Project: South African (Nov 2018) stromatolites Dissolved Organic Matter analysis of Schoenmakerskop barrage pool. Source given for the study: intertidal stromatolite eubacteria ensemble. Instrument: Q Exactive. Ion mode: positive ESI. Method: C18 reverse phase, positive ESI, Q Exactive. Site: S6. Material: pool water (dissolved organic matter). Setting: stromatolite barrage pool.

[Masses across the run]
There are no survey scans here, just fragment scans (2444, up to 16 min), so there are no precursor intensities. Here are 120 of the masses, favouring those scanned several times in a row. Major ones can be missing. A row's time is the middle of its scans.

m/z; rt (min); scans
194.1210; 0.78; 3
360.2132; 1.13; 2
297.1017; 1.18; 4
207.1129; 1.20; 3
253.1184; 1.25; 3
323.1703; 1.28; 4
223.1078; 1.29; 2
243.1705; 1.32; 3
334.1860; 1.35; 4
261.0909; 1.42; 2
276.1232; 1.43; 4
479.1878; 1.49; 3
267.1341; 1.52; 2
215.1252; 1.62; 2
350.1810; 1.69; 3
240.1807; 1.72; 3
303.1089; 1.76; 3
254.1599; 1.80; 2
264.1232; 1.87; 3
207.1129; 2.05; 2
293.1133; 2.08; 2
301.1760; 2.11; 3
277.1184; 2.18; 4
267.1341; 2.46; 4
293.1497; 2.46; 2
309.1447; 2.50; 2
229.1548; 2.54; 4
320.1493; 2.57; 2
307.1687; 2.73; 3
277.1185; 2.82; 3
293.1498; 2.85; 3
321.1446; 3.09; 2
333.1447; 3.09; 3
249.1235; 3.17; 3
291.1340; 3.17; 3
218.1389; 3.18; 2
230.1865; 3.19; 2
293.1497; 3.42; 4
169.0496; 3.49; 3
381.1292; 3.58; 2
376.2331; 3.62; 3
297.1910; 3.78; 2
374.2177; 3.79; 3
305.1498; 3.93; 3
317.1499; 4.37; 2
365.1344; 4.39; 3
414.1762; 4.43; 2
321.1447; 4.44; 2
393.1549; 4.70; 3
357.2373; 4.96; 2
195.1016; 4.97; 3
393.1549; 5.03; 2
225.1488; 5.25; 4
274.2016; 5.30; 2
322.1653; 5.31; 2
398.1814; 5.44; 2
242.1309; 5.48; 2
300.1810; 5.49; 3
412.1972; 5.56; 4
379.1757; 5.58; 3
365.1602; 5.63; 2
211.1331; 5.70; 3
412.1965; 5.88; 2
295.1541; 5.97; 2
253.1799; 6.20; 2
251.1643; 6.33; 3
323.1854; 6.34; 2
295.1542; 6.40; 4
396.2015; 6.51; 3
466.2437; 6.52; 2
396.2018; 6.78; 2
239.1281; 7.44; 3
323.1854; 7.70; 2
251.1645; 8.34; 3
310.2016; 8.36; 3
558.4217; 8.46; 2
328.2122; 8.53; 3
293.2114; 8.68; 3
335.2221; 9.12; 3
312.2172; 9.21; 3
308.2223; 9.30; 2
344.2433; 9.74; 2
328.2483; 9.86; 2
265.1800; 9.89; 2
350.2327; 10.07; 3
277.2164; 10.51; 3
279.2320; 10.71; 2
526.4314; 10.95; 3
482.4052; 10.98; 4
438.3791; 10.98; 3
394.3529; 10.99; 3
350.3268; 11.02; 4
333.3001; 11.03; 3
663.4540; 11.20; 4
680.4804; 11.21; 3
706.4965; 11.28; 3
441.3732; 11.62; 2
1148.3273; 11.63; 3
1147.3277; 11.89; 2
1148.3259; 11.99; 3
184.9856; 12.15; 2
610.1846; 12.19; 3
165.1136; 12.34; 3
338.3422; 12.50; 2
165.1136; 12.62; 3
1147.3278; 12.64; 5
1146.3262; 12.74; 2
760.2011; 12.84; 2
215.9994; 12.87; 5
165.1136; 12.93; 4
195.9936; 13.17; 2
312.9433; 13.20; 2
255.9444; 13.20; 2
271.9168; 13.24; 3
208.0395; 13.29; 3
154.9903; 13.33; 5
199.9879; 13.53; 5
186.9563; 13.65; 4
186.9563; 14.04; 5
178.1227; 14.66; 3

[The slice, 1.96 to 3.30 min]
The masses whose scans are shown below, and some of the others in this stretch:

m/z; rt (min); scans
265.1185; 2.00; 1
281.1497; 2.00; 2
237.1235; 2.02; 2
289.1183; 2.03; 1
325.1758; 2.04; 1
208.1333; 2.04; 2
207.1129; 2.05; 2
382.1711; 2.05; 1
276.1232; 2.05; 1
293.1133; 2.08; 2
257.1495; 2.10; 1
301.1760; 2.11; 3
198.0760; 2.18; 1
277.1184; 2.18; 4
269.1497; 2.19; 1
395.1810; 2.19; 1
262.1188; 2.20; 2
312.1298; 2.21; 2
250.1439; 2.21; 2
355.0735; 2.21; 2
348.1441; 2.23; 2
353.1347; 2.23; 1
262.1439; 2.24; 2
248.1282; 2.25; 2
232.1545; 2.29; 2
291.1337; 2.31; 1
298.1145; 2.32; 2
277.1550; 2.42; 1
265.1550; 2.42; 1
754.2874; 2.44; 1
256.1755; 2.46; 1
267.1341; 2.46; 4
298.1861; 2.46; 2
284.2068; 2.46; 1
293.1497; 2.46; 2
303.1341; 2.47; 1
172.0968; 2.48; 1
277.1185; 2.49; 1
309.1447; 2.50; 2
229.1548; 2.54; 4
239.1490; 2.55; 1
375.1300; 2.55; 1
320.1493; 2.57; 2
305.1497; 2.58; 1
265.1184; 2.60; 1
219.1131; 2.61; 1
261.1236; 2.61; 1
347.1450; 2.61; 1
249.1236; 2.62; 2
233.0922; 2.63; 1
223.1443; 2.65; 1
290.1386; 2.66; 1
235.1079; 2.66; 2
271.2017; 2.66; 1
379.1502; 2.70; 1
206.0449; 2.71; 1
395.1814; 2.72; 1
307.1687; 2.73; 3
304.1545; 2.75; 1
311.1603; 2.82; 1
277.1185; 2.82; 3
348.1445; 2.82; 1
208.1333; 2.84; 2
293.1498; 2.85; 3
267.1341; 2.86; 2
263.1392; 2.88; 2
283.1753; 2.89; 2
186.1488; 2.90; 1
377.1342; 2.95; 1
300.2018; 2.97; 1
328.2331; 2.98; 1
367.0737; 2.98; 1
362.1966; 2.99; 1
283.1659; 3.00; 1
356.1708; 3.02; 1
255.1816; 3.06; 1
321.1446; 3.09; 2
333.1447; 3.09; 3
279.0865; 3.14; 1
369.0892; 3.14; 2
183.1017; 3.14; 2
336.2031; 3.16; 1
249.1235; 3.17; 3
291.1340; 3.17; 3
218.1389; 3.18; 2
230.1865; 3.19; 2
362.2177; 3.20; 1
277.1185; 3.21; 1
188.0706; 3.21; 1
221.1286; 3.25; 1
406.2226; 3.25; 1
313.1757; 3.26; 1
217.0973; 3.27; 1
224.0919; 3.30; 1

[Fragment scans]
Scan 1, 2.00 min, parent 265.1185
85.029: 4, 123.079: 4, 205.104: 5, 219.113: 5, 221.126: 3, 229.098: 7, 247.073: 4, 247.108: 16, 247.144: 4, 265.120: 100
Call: Losses from the precursor: H2O to 247.108, 2 H2O to 229.098, CH2O2 to 219.113. Small ions: 85.029 C4H5O2+.

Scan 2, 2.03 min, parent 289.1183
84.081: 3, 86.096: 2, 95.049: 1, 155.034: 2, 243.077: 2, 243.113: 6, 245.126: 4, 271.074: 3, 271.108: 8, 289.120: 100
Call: C15H17N2O4+; most likely C15H16N2O4 as [M+H]+. No structure assigned. (p = 0.71).
Chance of each structure for C15H16N2O4 [M+H]+: Apaziquone, Cn1c(C=CCO)c(CO)c2c1C(=O)C=C(N1CC1)C2=O, p=0.42; none of these, p=0.58
Annotated peaks: 84.081 C5H10N+; 86.096 C5H12N+; 95.049 C6H7O+; 155.034 C7H7O4+; 243.077 C13H11N2O3+ (loss of C2H6O); 243.113 C14H15N2O2+ (loss of CH2O2); 271.108 C15H15N2O3+ (loss of H2O); 289.120 C15H17N2O4+ precursor

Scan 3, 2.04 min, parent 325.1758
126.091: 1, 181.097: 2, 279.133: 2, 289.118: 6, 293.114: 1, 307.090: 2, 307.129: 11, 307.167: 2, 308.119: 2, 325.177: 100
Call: Tentative composition C16H25N2O5+. This spectrum alone may not be enough to confirm it.

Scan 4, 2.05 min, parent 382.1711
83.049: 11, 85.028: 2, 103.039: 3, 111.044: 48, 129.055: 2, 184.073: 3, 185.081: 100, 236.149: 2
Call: C15H28NO10+; most likely C15H24O10 as [M+NH4]+. No structure assigned. (p = 0.85).
Annotated peaks: 83.049 C5H7O+; 111.044 C6H7O2+; 185.081 C9H13O4+

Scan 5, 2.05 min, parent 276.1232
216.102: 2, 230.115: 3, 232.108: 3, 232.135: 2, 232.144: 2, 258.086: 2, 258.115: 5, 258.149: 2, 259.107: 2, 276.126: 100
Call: Losses from the precursor: C2H4O2 to 216.102.

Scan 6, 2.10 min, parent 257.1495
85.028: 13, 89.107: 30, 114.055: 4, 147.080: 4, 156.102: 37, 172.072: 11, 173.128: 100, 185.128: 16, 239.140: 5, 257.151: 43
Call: C12H21N2O4+; most likely C12H20N2O4 as [M+H]+. No structure assigned. (p = 0.82).
Chance of each structure for C12H20N2O4 [M+H]+: 3-oxo-N-[4-(3-oxobutanoylamino)butyl]butanamide, CC(=O)CC(=O)NCCCCNC(=O)CC(C)=O, p=0.27; none of these, p=0.73
Annotated peaks: 85.028 C4H5O2+; 89.107 C4H13N2+; 114.055 C5H8NO2+; 156.102 C8H14NO2+; 173.128 C8H17N2O2+ (loss of C4H4O2); 185.128 C9H17N2O2+ (loss of C3H4O2); 239.140 C12H19N2O3+ (loss of H2O); 257.151 C12H21N2O4+ precursor

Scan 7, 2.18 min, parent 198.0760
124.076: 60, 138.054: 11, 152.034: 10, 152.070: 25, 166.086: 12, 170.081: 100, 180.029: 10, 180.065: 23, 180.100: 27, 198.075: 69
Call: Ion formula C9H12NO4+; adduct and structure open. (p = 1.00).
Annotated peaks: 124.076 C7H10NO+ (loss of C2H2O3); 138.054 C7H8NO2+ (loss of C2H4O2); 152.034 C7H6NO3+ (loss of C2H6O); 152.070 C8H10NO2+ (loss of CH2O2); 170.081 C8H12NO3+ (loss of CO); 180.065 C9H10NO3+ (loss of H2O); 198.075 C9H12NO4+ precursor

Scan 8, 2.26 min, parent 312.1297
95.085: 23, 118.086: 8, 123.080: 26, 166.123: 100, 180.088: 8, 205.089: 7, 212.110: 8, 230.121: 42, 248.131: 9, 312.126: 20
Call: Small ions: 118.086 C5H12NO2+, 95.085 C7H11+. Formula candidates: C12H26NO4S2+ 0.10.

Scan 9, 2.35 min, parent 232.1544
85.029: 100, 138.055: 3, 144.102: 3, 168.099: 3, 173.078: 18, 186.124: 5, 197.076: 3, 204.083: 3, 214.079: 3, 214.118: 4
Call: Ion formula C11H22NO4+; adduct and structure open. (p = 0.98). Likely class: Fatty Acyls. This scan alone may not settle the call.
Annotated peaks: 85.029 C4H5O2+

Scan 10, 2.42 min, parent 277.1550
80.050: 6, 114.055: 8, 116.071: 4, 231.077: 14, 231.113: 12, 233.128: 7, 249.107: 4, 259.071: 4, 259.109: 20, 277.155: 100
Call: Tentative composition C15H21N2O3+. This spectrum alone may not be enough to confirm it. (p = 0.61).
Annotated peaks: 80.050 C5H6N+; 114.055 C5H8NO2+; 116.071 C5H10NO2+; 231.113 C13H15N2O2+ (loss of C2H6O); 233.128 C13H17N2O2+ (loss of C2H4O); 277.155 C15H21N2O3+ precursor

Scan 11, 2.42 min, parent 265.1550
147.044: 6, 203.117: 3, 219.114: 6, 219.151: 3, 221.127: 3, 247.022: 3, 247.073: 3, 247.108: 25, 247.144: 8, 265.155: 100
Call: C14H21N2O3+; most likely C14H20N2O3 as [M+H]+. No structure assigned.

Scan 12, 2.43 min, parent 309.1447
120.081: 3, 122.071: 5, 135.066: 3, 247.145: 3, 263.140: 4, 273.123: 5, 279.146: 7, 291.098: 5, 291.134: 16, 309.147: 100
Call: Losses from the precursor: H2O to 291.134, 2 H2O to 273.123. Small ions: 122.071 C6H8N3+, 120.081 C8H10N+. Commonly read as 120.081 (phenylalanine immonium), though other structures fit.

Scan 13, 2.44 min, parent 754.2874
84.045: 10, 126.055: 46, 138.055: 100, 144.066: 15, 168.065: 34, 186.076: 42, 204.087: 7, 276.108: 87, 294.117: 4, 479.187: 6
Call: Tentatively CC(=O)NC1C(OC2C(CO)OC(O)C(NC(C)=O)C2OC(C)C(=O)O)OC(CO)C(OC2OC(CO)C(O)C(OC(C)C(=O)O)C2NC(C)=O)C1O or a related isomer (C30H49N3O20, [M+H-H2O]+). (p = 0.52). Likely class: Organooxygen compounds.
Chance of each structure for C30H49N3O20 [M+H-H2O]+: CC(=O)NC1C(OC2C(CO)OC(O)C(NC(C)=O)C2OC(C)C(=O)O)OC(CO)C(OC2OC(CO)C(O)C(OC(C)C(=O)O)C2NC(C)=O)C1O, p=0.23; none of these, p=0.77
Annotated peaks: 84.045 C4H6NO+; 126.055 C6H8NO2+; 138.055 C7H8NO2+; 144.066 C6H10NO3+; 168.065 C8H10NO3+; 186.076 C8H12NO4+; 204.087 C8H14NO5+; 276.108 C11H18NO7+; 479.187 C19H31N2O12+

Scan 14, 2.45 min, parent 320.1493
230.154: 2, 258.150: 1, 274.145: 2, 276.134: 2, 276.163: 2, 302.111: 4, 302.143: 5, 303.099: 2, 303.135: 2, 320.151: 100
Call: C17H22NO5+; most likely C17H21NO5 as [M+H]+. No structure assigned.

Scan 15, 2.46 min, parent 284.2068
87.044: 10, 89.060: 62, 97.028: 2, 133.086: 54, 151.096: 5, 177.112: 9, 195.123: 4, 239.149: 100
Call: [M+NH4]+ of C12H26O6; best candidate, uncertain: 3,6,9,12,15-Pentaoxaheptadecan-1-ol, CCOCCOCCOCCOCCOCCO. (p = 0.55). Likely class: Organooxygen compounds.
Chance of each structure for C12H26O6 [M+NH4]+: 3,6,9,12,15-Pentaoxaheptadecan-1-ol, CCOCCOCCOCCOCCOCCO, p=0.55; none of these, p=0.45
Annotated peaks: 87.044 C4H7O2+; 89.060 C4H9O2+; 151.096 C6H15O4+; 195.123 C8H19O5+ (loss of C4H11NO); 239.149 C10H23O6+ (loss of C2H7N)

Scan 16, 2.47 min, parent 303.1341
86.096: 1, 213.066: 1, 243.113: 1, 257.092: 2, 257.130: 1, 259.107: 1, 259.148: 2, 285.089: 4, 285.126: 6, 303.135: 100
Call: Ion formula C16H19N2O4+; adduct and structure open. Another ion of the same compound would help confirm this.

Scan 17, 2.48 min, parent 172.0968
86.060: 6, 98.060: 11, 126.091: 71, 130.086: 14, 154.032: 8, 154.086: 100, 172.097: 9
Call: C8H14NO3+; most likely C8H13NO3 as [M+H]+. No structure assigned. (p = 0.97).
Chance of each structure for C8H13NO3 [M+H]+: 4-oxo-4-pyrrolidin-1-ylbutanoic acid, O=C(O)CCC(=O)N1CCCC1, p=0.17; 4-(2-oxopyrrolidin-1-yl)butanoic acid, O=C(O)CCCN1CCCC1=O, p=0.04; none of these, p=0.79
Annotated peaks: 86.060 C4H8NO+ (loss of C4H6O2); 98.060 C5H8NO+ (loss of C3H6O2); 126.091 C7H12NO+ (loss of CH2O2); 130.086 C6H12NO2+ (loss of C2H2O); 154.086 C8H12NO2+ (loss of H2O); 172.097 C8H14NO3+ precursor

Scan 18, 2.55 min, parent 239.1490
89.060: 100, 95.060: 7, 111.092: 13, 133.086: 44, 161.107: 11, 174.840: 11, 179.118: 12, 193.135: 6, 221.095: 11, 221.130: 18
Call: Likely pentaethylene glycol, OCCOCCOCCOCCOCCO or a close isomer (C10H22O6, [M+H]+). (p = 0.75). Likely class: Organooxygen compounds.
Chance of each structure for C10H22O6 [M+H]+: pentaethylene glycol, OCCOCCOCCOCCOCCO, p=0.43; none of these, p=0.57
Annotated peaks: 89.060 C4H9O2+

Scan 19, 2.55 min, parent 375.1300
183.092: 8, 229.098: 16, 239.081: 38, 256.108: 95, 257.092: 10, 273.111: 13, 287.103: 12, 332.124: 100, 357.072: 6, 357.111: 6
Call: Losses from the precursor: HNCO to 332.124. Formula candidates: C17H19N4O6+ 0.78. If right, neutral C17H18N4O6, [M+H]+. Assuming C17H19N4O6+: fragments: 332.124 C16H18N3O5+, 287.103 C15H15N2O4+, 257.092 C14H13N2O3+, 256.108 C14H14N3O2+, 239.081 C14H11N2O2+, 229.098 C13H13N2O2+, 183.092 C12H11N2+.

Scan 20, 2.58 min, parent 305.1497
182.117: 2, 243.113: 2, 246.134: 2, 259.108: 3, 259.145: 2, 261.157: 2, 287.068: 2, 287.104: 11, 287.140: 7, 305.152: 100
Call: Losses from the precursor: H2O to 287.140, CH2O2 to 259.145, C2H6O to 259.108.

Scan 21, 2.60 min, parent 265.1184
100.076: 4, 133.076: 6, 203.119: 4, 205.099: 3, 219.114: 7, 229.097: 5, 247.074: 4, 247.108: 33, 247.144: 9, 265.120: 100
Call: C13H17N2O4+; most likely C13H16N2O4 as [M+H]+. No structure assigned. (p = 0.79).
Annotated peaks: 100.076 C5H10NO+; 133.076 C8H9N2+; 203.119 C12H15N2O+ (loss of CH2O3); 229.097 C13H13N2O2+ (loss of 2 H2O); 247.108 C13H15N2O3+ (loss of H2O); 265.120 C13H17N2O4+ precursor

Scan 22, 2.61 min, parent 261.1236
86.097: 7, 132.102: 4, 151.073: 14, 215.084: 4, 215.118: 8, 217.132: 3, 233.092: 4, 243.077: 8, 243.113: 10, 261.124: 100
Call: Ion formula C14H17N2O3+; adduct and structure open. (p = 0.95). Likely class: Carboxylic acids and derivatives. This scan alone may not settle the call.
Annotated peaks: 86.097 C5H12N+; 215.118 C13H15N2O+ (loss of CH2O2); 233.092 C12H13N2O3+ (loss of C2H4); 243.113 C14H15N2O2+ (loss of H2O); 261.124 C14H17N2O3+ precursor

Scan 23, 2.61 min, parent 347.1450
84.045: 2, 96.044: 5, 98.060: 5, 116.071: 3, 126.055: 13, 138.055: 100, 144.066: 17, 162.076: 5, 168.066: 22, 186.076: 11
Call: [M+H-H2O]+ of C14H24N2O9; best candidate, uncertain: (NAM)-A, CC(=O)NC1C(O)OC(CO)C(O)C1OC(C)C(=O)NC(C)C(=O)O. (p = 0.51). Likely class: Organooxygen compounds.
Chance of each structure for C14H24N2O9 [M+H-H2O]+: (NAM)-A, CC(=O)NC1C(O)OC(CO)C(O)C1OC(C)C(=O)NC(C)C(=O)O, p=0.51; none of these, p=0.49
Annotated peaks: 96.044 C5H6NO+; 98.060 C5H8NO+; 126.055 C6H8NO2+; 138.055 C7H8NO2+; 144.066 C6H10NO3+; 162.076 C6H12NO4+; 168.066 C8H10NO3+; 186.076 C8H12NO4+

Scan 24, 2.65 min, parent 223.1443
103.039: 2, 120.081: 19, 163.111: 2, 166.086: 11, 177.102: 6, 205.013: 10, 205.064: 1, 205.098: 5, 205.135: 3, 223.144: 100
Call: Ion formula C12H19N2O2+; adduct and structure open. (p = 0.99). Likely class: Carboxylic acids and derivatives.
Annotated peaks: 120.081 C8H10N+; 163.111 C11H15O+ (loss of CH4N2O); 166.086 C9H12NO2+ (loss of C3H7N); 177.102 C10H13N2O+ (loss of C2H6O); 223.144 C12H19N2O2+ precursor

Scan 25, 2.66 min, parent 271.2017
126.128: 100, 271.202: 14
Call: Tentative composition C14H27N2O3+. (p = 0.57). Likely class: Carboxylic acids and derivatives.
Annotated peaks: 126.128 C8H16N+; 271.202 C14H27N2O3+ precursor

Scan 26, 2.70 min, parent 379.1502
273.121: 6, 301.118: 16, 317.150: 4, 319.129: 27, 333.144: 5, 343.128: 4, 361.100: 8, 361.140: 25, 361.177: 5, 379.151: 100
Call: Ion formula C18H23N2O7+; adduct and structure open. (p = 0.92).
Annotated peaks: 273.121 C12H19NO6+•; 301.118 C16H17N2O4+ (loss of C2H6O3); 317.150 C17H21N2O4+ (loss of CH2O3); 319.129 C16H19N2O5+ (loss of C2H4O2); 333.144 C17H21N2O5+ (loss of CH2O2); 343.128 C18H19N2O5+ (loss of 2 H2O); 361.140 C18H21N2O6+ (loss of H2O); 379.151 C18H23N2O7+ precursor

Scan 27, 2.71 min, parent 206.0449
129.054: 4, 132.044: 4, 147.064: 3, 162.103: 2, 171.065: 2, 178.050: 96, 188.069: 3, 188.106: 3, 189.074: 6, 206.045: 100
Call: C10H8NO4+; most likely C10H7NO4 as [M+H]+. No structure assigned. (p = 0.92). Likely class: Quinolines and derivatives. This scan alone may not settle the call.
Chance of each structure for C10H7NO4 [M+H]+: xanthurenic acid, O=C(O)c1cc(O)c2cccc(O)c2n1, p=0.23; 6-hydroxykynurenic acid, O=C(O)c1cc(=O)c2cc(O)ccc2[nH]1, p=0.04; none of these, p=0.73
Annotated peaks: 132.044 C8H6NO+ (loss of C2H2O3); 178.050 C9H8NO3+ (loss of CO); 206.045 C10H8NO4+ precursor

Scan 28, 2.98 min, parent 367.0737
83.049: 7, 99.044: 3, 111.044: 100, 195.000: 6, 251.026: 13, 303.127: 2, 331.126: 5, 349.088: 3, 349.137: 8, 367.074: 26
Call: Formula candidates: C20H16O5P+ 0.59; C21H16ClO4+ 0.26. Assuming C20H16O5P+: assigned product ions: 111.044 C6H7O2+, 83.049 C5H7O+.

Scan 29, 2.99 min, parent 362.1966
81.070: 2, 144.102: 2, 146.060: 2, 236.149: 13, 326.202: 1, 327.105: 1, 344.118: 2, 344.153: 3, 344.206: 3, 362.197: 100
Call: Small ions: 144.102 C7H14NO2+, 81.070 C6H9+. Formula candidates: C20H28NO5+ 0.17.

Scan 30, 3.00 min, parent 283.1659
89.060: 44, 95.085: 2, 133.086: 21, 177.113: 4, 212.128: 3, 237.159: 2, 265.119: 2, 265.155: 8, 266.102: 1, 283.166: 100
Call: Tentative composition C14H23N2O4+. Another ion of the same compound would help confirm this. (p = 0.61).
Annotated peaks: 95.085 C7H11+; 212.128 C11H18NO3+ (loss of C3H5NO); 237.159 C13H21N2O2+ (loss of CH2O2); 265.155 C14H21N2O3+ (loss of H2O); 283.166 C14H23N2O4+ precursor

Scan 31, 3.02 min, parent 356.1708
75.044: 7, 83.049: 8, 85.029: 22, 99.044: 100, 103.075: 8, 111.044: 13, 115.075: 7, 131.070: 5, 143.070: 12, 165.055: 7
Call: Ion formula C17H26NO7+; adduct and structure open. (p = 0.98).
Annotated peaks: 75.044 C3H7O2+; 83.049 C5H7O+; 85.029 C4H5O2+; 99.044 C5H7O2+; 103.075 C5H11O2+; 111.044 C6H7O2+; 115.075 C6H11O2+; 131.070 C6H11O3+; 143.070 C7H11O3+; 165.055 C9H9O3+

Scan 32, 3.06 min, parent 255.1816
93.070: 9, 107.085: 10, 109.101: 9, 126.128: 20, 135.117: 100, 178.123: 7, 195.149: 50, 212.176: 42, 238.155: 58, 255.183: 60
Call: C12H23N4O2+; most likely C12H22N4O2 as [M+H]+. No structure assigned. (p = 0.90).
Chance of each structure for C12H22N4O2 [M+H]+: CC1(C)C2CCC1(C)C(NC(N)=O)C2NC(N)=O, p=0.28; CC1NC(=O)NC1CCCCC1NC(=O)NC1C (in silico), p=0.04; none of these, p=0.68
Annotated peaks: 93.070 C7H9+; 107.085 C8H11+; 109.101 C8H13+; 126.128 C8H16N+; 135.117 C10H15+; 178.123 C11H16NO+ (loss of CH7N3O); 195.149 C11H19N2O+ (loss of CH4N2O); 212.176 C11H22N3O+ (loss of HNCO); 238.155 C12H20N3O2+ (loss of NH3); 255.183 C12H23N4O2+ precursor

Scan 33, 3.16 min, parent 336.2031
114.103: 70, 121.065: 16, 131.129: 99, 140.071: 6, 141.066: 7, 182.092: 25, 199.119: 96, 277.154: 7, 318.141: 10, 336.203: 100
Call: C16H26N5O3+; most likely C16H25N5O3 as [M+H]+. No structure assigned. (p = 0.98).
Chance of each structure for C16H25N5O3 [M+H]+: N=C(N)NCCCCNC(=O)CC(=O)NCCc1ccc(O)cc1 (in silico), p=0.18; none of these, p=0.82
Annotated peaks: 114.103 C5H12N3+; 121.065 C8H9O+; 131.129 C5H15N4+; 140.071 C7H10NO2+; 141.066 C6H9N2O2+; 182.092 C8H12N3O2+; 199.119 C8H15N4O2+; 277.154 C15H21N2O3+ (loss of CH5N3); 336.203 C16H26N5O3+ precursor

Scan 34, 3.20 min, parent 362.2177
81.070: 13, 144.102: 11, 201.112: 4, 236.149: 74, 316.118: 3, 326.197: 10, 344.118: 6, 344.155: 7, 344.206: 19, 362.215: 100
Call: Ion C17H32NO7+; neutral C17H31NO7, RDBE 3; structure open.
Annotated peaks: 81.070 C6H9+; 144.102 C7H14NO2+; 201.112 C10H17O4+; 236.149 C10H22NO5+; 326.197 C17H28NO5+ (loss of 2 H2O); 344.206 C17H30NO6+ (loss of H2O); 362.215 C17H32NO7+ precursor

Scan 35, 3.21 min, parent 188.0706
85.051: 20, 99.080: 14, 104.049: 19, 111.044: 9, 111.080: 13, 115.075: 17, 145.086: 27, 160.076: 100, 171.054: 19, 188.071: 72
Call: Ion formula C11H10NO2+; adduct and structure open. (p = 0.99).
Annotated peaks: 104.049 C7H6N+ (loss of C4H4O2); 111.044 C6H7O2+ (loss of C5H3N); 160.076 C10H10NO+ (loss of CO); 188.071 C11H10NO2+ precursor

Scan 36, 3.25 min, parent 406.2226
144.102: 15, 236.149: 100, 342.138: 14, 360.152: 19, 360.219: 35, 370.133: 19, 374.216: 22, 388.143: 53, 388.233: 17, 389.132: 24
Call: Small ions: 144.102 C7H14NO2+.

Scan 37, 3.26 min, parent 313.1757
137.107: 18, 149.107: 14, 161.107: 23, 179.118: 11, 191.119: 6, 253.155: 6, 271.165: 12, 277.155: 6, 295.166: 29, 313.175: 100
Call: C15H25N2O5+; most likely C15H24N2O5 as [M+H]+. No structure assigned. (p = 0.96). Likely class: Benzene and substituted derivatives.
Chance of each structure for C15H24N2O5 [M+H]+: CC(=O)Nc1cc(C)c(C)cc1NCC(O)C(O)C(O)CO (in silico), p=0.21; none of these, p=0.79
Annotated peaks: 137.107 C8H13N2+; 149.107 C9H13N2+; 161.107 C10H13N2+; 179.118 C10H15N2O+; 191.119 C11H15N2O+; 253.155 C13H21N2O3+ (loss of C2H4O2); 271.165 C13H23N2O4+ (loss of C2H2O); 277.155 C15H21N2O3+ (loss of 2 H2O); 295.166 C15H23N2O4+ (loss of H2O); 313.175 C15H25N2O5+ precursor

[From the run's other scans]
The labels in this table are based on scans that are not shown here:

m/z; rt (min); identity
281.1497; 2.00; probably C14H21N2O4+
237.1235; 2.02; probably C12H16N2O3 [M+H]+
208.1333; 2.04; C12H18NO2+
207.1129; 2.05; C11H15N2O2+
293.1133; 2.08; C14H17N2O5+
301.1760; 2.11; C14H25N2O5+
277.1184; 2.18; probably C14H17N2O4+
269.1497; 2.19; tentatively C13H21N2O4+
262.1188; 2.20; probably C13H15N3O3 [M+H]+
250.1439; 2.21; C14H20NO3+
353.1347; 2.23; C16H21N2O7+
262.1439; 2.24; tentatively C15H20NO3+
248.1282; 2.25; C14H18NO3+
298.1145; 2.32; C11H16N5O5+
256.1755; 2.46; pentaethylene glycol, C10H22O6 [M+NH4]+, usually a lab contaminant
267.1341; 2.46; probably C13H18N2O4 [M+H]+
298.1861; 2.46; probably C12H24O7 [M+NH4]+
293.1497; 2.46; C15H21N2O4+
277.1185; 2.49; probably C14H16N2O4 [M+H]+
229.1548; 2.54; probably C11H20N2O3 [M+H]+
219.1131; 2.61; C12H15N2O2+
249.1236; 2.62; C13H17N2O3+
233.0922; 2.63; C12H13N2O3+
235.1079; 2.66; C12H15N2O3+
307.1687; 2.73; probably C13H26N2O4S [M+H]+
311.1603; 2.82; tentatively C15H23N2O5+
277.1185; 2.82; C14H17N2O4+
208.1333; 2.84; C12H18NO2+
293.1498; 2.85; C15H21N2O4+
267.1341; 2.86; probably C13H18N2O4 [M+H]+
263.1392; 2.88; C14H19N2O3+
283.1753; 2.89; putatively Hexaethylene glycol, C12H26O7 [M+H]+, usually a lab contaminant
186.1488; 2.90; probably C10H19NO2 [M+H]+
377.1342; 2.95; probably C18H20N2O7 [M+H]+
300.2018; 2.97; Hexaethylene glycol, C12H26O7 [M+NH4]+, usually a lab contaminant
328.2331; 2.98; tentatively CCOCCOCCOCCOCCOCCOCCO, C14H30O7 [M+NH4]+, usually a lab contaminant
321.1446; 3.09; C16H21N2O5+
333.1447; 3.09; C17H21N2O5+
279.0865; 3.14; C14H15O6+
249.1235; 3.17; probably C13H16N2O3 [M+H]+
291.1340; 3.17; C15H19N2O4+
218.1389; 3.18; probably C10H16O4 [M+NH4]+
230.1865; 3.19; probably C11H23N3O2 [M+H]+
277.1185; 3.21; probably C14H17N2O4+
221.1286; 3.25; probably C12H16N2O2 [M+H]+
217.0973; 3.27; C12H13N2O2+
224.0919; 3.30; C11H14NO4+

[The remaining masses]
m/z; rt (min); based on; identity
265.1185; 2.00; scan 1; no label
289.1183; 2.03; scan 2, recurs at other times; probably C15H16N2O4 [M+H]+ (perhaps background, or a peak's tail)
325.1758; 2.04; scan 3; tentatively C16H25N2O5+
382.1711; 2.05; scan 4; probably C15H24O10 [M+NH4]+
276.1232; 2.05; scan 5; no label
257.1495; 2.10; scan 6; probably C12H20N2O4 [M+H]+
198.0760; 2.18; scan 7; C9H12NO4+
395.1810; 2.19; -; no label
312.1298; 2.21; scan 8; no label
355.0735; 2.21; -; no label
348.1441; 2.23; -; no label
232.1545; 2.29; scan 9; probably C11H22NO4+
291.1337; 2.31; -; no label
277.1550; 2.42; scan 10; tentatively C15H21N2O3+
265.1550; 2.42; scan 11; probably C14H20N2O3 [M+H]+
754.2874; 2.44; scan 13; tentatively CC(=O)NC1C(OC2C(CO)OC(O)C(NC(C)=O)C2OC(C)C(=O)O)OC(CO)C(OC2OC(CO)C(O)C(OC(C)C(=O)O)C2NC(C)=O)C1O or an isomer, C30H49N3O20 [M+H-H2O]+
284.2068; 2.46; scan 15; tentatively 3,6,9,12,15-Pentaoxaheptadecan-1-ol, C12H26O6 [M+NH4]+, usually a lab contaminant
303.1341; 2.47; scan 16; probably C16H19N2O4+
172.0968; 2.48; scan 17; probably C8H13NO3 [M+H]+
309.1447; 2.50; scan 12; no label
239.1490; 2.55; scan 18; likely pentaethylene glycol or an isomer, C10H22O6 [M+H]+, usually a lab contaminant
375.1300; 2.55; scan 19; no label
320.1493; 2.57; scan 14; probably C17H21NO5 [M+H]+
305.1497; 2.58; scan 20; no label
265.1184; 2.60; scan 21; probably C13H16N2O4 [M+H]+
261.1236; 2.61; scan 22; probably C14H17N2O3+
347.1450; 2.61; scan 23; tentatively (NAM)-A, C14H24N2O9 [M+H-H2O]+
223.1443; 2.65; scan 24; C12H19N2O2+
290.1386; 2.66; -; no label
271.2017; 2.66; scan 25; tentatively C14H27N2O3+
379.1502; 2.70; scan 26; C18H23N2O7+
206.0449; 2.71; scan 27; probably C10H7NO4 [M+H]+
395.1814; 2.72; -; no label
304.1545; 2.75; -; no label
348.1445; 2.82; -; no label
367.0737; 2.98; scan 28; no label
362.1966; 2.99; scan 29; no label
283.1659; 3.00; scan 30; tentatively C14H23N2O4+
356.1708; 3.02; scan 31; C17H26NO7+
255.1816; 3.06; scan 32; probably C12H22N4O2 [M+H]+
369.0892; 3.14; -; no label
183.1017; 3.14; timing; probably [M+H-H2O]+ of the molecule that gives 218.1389 (C10H16O4)
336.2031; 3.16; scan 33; probably C16H25N5O3 [M+H]+
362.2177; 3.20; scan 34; C17H32NO7+
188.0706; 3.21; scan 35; C11H10NO2+
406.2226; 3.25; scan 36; no label
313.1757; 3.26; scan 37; probably C15H24N2O5 [M+H]+

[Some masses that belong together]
- At 3.18 min, 2 masses probably come from one molecule, C10H16O4: 218.1389 [M+NH4]+ and 183.1017 [M+H-H2O]+.